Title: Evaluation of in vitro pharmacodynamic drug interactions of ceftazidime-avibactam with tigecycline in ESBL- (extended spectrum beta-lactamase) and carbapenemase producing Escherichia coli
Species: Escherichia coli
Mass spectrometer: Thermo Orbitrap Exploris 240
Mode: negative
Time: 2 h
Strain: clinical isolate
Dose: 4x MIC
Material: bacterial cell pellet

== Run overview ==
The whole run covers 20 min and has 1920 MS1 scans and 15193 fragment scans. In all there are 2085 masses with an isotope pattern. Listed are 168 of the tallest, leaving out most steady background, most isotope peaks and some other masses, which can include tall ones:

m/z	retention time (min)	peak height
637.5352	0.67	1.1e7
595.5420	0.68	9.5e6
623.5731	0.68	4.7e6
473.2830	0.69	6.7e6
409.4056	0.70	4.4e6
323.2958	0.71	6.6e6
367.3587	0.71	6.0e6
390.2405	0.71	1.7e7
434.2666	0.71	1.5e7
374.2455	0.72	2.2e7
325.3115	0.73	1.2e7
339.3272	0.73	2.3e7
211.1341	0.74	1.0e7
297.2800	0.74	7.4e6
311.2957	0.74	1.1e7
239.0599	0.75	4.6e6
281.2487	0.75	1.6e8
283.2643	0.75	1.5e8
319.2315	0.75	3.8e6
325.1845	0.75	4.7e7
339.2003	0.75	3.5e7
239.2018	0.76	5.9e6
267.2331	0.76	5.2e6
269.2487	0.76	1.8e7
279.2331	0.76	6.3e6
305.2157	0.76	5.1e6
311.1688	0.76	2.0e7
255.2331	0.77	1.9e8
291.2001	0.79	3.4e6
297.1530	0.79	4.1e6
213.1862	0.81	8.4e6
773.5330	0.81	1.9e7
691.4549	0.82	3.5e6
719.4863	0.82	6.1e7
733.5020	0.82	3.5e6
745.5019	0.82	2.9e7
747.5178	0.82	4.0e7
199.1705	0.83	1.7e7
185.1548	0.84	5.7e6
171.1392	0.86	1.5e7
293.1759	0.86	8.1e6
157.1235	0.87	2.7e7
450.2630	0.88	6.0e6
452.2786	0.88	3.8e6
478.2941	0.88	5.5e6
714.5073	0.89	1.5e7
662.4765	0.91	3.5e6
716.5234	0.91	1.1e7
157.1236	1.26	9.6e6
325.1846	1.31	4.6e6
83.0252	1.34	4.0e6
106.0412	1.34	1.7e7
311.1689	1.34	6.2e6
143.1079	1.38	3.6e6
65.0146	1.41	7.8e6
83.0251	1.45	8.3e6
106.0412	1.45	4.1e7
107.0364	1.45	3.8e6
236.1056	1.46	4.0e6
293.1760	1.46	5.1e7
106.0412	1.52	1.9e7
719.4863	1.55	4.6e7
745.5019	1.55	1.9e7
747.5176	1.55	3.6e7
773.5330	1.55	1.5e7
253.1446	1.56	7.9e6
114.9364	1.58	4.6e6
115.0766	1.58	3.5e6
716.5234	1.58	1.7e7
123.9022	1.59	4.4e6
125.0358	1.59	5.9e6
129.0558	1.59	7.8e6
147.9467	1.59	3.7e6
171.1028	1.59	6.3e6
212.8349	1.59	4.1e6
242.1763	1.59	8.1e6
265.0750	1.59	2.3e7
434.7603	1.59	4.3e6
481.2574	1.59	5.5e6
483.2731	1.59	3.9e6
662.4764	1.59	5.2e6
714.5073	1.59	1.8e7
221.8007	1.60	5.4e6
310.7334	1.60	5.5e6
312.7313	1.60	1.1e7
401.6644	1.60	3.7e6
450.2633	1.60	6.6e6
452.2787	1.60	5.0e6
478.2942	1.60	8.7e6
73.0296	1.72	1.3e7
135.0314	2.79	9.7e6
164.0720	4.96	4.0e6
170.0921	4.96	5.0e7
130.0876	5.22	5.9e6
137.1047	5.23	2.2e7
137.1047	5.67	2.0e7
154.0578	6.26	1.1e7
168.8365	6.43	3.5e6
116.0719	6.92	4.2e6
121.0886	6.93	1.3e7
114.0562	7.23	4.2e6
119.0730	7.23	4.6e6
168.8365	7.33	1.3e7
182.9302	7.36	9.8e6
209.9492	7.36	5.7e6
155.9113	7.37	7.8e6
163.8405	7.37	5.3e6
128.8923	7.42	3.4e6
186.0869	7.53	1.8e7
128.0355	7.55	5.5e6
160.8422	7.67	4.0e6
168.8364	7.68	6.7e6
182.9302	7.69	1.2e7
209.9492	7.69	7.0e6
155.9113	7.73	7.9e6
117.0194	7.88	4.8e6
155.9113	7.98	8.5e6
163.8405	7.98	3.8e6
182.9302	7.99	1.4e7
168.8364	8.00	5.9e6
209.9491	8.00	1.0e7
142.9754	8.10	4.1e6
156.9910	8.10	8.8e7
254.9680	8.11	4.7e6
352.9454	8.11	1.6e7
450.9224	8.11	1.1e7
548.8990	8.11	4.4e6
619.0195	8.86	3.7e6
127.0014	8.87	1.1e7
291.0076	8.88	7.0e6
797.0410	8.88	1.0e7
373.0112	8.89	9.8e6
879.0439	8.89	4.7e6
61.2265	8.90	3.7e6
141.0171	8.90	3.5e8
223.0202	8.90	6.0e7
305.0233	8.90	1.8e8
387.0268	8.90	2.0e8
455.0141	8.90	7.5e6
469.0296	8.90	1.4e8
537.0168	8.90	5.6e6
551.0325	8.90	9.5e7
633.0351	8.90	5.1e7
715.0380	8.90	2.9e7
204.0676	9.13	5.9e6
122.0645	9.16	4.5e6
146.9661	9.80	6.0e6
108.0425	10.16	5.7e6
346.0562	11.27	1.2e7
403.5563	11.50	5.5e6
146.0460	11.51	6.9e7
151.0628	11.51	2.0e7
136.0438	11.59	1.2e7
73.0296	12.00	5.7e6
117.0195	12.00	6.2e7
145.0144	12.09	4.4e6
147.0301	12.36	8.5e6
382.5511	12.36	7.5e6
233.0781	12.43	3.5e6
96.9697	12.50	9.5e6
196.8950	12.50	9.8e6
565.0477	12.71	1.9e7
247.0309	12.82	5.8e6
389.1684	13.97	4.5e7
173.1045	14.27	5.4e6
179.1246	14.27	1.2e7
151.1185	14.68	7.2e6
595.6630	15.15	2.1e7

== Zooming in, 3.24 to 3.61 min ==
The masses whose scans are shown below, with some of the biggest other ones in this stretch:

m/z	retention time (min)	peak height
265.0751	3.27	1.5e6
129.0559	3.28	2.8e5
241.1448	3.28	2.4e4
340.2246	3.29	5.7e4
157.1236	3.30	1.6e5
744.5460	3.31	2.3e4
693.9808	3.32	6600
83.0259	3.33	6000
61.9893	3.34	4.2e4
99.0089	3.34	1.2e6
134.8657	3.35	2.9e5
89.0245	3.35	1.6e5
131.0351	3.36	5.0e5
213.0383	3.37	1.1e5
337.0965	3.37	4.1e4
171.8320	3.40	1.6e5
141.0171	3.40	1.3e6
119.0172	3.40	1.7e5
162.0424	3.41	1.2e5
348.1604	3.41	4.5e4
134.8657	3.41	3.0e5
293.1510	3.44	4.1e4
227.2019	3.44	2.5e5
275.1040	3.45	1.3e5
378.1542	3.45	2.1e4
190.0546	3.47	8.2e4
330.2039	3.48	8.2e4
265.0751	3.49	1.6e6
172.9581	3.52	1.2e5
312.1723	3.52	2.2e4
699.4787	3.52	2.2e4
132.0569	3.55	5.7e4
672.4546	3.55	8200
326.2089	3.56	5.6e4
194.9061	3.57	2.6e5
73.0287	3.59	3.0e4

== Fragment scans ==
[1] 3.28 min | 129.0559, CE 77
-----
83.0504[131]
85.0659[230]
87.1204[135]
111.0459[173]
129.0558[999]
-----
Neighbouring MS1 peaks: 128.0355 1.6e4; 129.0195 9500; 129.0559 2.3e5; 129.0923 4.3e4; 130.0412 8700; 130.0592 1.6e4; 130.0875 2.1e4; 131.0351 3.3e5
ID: Ion formula C6H9O3-; adduct and structure open. Confidence 1.00.

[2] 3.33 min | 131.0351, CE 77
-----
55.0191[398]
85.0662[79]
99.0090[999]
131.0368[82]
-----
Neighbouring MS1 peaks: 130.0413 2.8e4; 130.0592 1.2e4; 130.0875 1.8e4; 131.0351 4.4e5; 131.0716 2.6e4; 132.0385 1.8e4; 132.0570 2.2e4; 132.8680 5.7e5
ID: Ion formula C5H7O4-; adduct and structure open. Confidence 1.00.

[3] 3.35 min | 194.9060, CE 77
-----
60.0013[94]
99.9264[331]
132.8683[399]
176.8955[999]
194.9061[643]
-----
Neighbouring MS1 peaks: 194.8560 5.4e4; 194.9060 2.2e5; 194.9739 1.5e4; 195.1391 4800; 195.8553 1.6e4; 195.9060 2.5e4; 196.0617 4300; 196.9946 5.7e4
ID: Likely inorganic or metal-containing ion. This scan alone may not settle the call. Confidence 0.78.

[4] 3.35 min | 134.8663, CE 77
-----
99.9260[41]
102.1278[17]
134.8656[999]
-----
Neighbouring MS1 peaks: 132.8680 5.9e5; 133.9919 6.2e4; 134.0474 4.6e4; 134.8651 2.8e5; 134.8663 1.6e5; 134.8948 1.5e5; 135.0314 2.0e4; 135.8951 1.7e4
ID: Likely inorganic or metal-containing ion. This scan alone may not settle the call. Confidence 0.78. The spectrum may be mixed.

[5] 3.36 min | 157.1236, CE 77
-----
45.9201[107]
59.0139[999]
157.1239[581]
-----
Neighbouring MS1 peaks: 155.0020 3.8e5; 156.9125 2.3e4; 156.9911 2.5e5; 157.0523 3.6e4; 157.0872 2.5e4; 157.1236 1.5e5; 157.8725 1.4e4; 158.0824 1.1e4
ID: Likely formula C9H18O2 ([M-H]-, ion C9H17O2-). This scan alone may not settle the call. Confidence 0.79. The spectrum may be mixed.
Candidates for C9H18O2 [M-H]-, with the chance of each:
Heptyl acetate, CCCCCCCOC(C)=O, p=0.26
none of these, p=0.74

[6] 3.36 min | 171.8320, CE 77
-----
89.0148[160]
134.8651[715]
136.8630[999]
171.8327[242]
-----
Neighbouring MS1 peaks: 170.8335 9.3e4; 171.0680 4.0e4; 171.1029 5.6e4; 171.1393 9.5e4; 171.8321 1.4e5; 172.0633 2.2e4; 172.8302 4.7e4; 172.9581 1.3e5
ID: Likely inorganic or metal-containing ion. This scan alone may not settle the call. Confidence 0.78.

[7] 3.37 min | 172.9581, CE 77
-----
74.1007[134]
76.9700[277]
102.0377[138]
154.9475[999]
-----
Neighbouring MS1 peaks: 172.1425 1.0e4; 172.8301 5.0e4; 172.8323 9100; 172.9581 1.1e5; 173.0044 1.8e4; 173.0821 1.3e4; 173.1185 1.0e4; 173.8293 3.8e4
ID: Likely inorganic or metal-containing ion. Confidence 0.65.

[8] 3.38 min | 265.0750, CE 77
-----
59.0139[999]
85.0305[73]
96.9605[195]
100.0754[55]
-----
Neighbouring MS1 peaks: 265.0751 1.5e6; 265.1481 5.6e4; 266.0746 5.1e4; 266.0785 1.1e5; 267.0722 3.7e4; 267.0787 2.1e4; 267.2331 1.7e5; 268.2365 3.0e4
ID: Likely formula C10H18O6S ([M-H]-, ion C10H17O6S-). This scan alone may not settle the call. Confidence 0.73.

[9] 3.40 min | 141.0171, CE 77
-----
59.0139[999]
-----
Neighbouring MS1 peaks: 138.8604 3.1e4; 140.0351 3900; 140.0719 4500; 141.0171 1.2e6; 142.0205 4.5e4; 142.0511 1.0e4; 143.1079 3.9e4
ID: Ion formula probably C4H6NaO4-. Another ion of the same compound would help confirm this. Confidence 0.83.

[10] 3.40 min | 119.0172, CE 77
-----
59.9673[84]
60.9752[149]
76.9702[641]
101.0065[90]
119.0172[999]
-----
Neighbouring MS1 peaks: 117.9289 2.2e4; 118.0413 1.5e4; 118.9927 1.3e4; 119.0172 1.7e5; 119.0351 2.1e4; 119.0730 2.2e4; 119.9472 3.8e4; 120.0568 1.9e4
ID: Neutral losses: H2O to 101.0065, C3H6 to 76.9702. Ion formula probably C4H7O2S-. Confidence 0.51. Class: Sulfonyls.

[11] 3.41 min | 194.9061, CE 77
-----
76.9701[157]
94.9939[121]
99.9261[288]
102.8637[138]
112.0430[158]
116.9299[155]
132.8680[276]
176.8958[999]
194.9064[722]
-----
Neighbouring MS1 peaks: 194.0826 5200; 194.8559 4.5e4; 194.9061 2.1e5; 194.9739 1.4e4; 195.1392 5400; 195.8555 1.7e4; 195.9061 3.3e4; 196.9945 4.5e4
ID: Likely inorganic or metal-containing ion. Confidence 0.80.

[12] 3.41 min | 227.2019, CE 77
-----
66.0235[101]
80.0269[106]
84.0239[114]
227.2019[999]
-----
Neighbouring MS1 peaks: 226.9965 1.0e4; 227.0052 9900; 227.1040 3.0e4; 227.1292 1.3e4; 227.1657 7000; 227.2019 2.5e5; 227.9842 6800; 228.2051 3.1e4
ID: Ion formula probably C14H27O2-.

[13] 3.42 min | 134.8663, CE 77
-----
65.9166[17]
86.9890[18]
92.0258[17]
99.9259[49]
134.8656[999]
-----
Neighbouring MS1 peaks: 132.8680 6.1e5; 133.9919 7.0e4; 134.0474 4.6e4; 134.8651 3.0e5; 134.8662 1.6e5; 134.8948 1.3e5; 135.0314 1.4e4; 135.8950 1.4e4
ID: Likely inorganic or metal-containing ion. This scan alone may not settle the call. Confidence 0.78. The spectrum may be mixed.

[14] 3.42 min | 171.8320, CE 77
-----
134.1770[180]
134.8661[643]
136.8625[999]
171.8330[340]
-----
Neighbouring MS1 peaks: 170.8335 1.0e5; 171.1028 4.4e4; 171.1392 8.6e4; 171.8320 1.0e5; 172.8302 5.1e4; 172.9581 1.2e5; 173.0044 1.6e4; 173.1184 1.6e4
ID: Likely inorganic or metal-containing ion. This scan alone may not settle the call. Confidence 0.78.

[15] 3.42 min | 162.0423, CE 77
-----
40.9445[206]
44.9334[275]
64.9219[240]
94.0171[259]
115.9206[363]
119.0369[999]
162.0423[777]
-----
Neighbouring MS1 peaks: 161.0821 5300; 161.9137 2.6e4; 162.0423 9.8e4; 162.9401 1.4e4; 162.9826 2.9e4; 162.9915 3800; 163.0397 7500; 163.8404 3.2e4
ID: Neutral losses: HNCO to 119.0369. Tentatively Pterin, Nc1nc(O)c2nccnc2n1 (C6H5N5O, [M-H]-). Confidence 0.53.
Candidates for C6H5N5O [M-H]-, with the chance of each:
Pterin, Nc1nc(O)c2nccnc2n1, p=0.53
6-imino-1-methylpurin-2-one, CN1C(=N)C2=NC=NC2=NC1=O, p=0.05
none of these, p=0.42

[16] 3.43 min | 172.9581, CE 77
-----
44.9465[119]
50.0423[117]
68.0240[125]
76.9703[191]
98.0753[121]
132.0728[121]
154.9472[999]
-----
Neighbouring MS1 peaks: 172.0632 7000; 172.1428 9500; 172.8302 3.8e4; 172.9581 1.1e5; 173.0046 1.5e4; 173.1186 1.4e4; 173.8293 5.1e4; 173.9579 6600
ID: Neutral losses: H2O to 154.9472. Ion formula C2H5O5S2-; adduct and structure open. This scan alone may not settle the call. Confidence 0.91.

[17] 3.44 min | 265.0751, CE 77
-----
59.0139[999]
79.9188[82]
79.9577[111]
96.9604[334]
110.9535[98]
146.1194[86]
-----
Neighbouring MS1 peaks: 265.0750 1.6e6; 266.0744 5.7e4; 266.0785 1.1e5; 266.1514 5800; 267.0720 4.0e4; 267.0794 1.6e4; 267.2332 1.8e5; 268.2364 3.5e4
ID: Likely formula C10H18O6S ([M-H]-, ion C10H17O6S-). This scan alone may not settle the call. Confidence 0.73.

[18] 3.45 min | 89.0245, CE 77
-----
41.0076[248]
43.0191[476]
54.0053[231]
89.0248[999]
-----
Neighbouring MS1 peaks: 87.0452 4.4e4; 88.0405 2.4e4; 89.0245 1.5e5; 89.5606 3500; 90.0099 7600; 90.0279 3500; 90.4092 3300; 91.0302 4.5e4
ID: Neutral losses: CH2O2 to 43.0191. Ion formula C3H5O3-; adduct and structure open.

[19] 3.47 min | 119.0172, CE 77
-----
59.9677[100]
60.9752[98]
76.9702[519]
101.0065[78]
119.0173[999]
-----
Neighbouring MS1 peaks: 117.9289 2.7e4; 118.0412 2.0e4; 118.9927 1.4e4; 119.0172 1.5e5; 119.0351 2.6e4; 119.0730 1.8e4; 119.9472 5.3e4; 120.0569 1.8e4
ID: Neutral losses: H2O to 101.0065, C3H6 to 76.9702. Ion formula probably C4H7O2S-. Confidence 0.51. Class: Sulfonyls.

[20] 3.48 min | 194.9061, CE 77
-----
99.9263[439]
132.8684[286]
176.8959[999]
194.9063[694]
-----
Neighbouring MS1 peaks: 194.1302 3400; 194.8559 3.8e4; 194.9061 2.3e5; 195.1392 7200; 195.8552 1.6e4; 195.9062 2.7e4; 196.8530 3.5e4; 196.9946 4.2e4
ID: Likely inorganic or metal-containing ion. This scan alone may not settle the call. Confidence 0.78.

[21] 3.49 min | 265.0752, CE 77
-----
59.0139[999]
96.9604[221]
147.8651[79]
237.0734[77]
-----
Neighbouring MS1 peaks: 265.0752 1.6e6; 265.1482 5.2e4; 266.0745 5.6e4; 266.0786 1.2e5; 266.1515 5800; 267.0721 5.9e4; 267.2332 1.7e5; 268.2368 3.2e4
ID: Likely formula C10H18O6S ([M-H]-, ion C10H17O6S-). Confidence 0.74.

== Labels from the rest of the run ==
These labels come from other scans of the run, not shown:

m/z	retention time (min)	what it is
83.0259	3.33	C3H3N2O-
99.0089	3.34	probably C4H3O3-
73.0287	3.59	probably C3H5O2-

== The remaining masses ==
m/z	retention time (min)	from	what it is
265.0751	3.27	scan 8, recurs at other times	probably C10H18O6S [M-H]- (perhaps background, or a peak's tail)
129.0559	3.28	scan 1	C6H9O3-
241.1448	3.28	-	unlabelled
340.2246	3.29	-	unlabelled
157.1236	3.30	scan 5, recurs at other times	probably C9H18O2 [M-H]- (the spectrum may be mixed) (perhaps background, or a peak's tail)
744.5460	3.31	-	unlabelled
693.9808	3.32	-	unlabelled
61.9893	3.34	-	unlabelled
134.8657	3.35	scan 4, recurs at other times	probably an inorganic or metal-containing ion (perhaps background, or a peak's tail)
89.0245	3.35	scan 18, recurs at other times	probably C3H5O3- (perhaps background, or a peak's tail)
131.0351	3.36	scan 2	C5H7O4-
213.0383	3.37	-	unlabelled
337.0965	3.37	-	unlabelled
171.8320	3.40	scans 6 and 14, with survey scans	probably an isotope peak of 169.8338
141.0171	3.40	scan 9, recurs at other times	tentatively C4H6NaO4- (perhaps background, or a peak's tail)
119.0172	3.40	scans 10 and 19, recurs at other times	tentatively C4H7O2S- (perhaps background, or a peak's tail)
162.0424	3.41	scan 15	tentatively Pterin, C6H5N5O [M-H]-
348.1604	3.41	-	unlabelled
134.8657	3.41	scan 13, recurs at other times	probably an inorganic or metal-containing ion (perhaps background, or a peak's tail)
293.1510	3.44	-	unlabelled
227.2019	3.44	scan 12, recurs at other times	tentatively C14H27O2- (perhaps background, or a peak's tail)
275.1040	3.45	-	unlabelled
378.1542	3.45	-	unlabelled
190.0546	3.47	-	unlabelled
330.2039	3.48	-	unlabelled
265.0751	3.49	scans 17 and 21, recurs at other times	probably C10H18O6S [M-H]- (perhaps background, or a peak's tail)
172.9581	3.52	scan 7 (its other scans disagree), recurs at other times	probably an inorganic or metal-containing ion (perhaps background, or a peak's tail)
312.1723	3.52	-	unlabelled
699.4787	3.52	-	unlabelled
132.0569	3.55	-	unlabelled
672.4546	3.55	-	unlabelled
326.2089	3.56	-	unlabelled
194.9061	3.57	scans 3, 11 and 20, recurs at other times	probably an inorganic or metal-containing ion (perhaps background, or a peak's tail)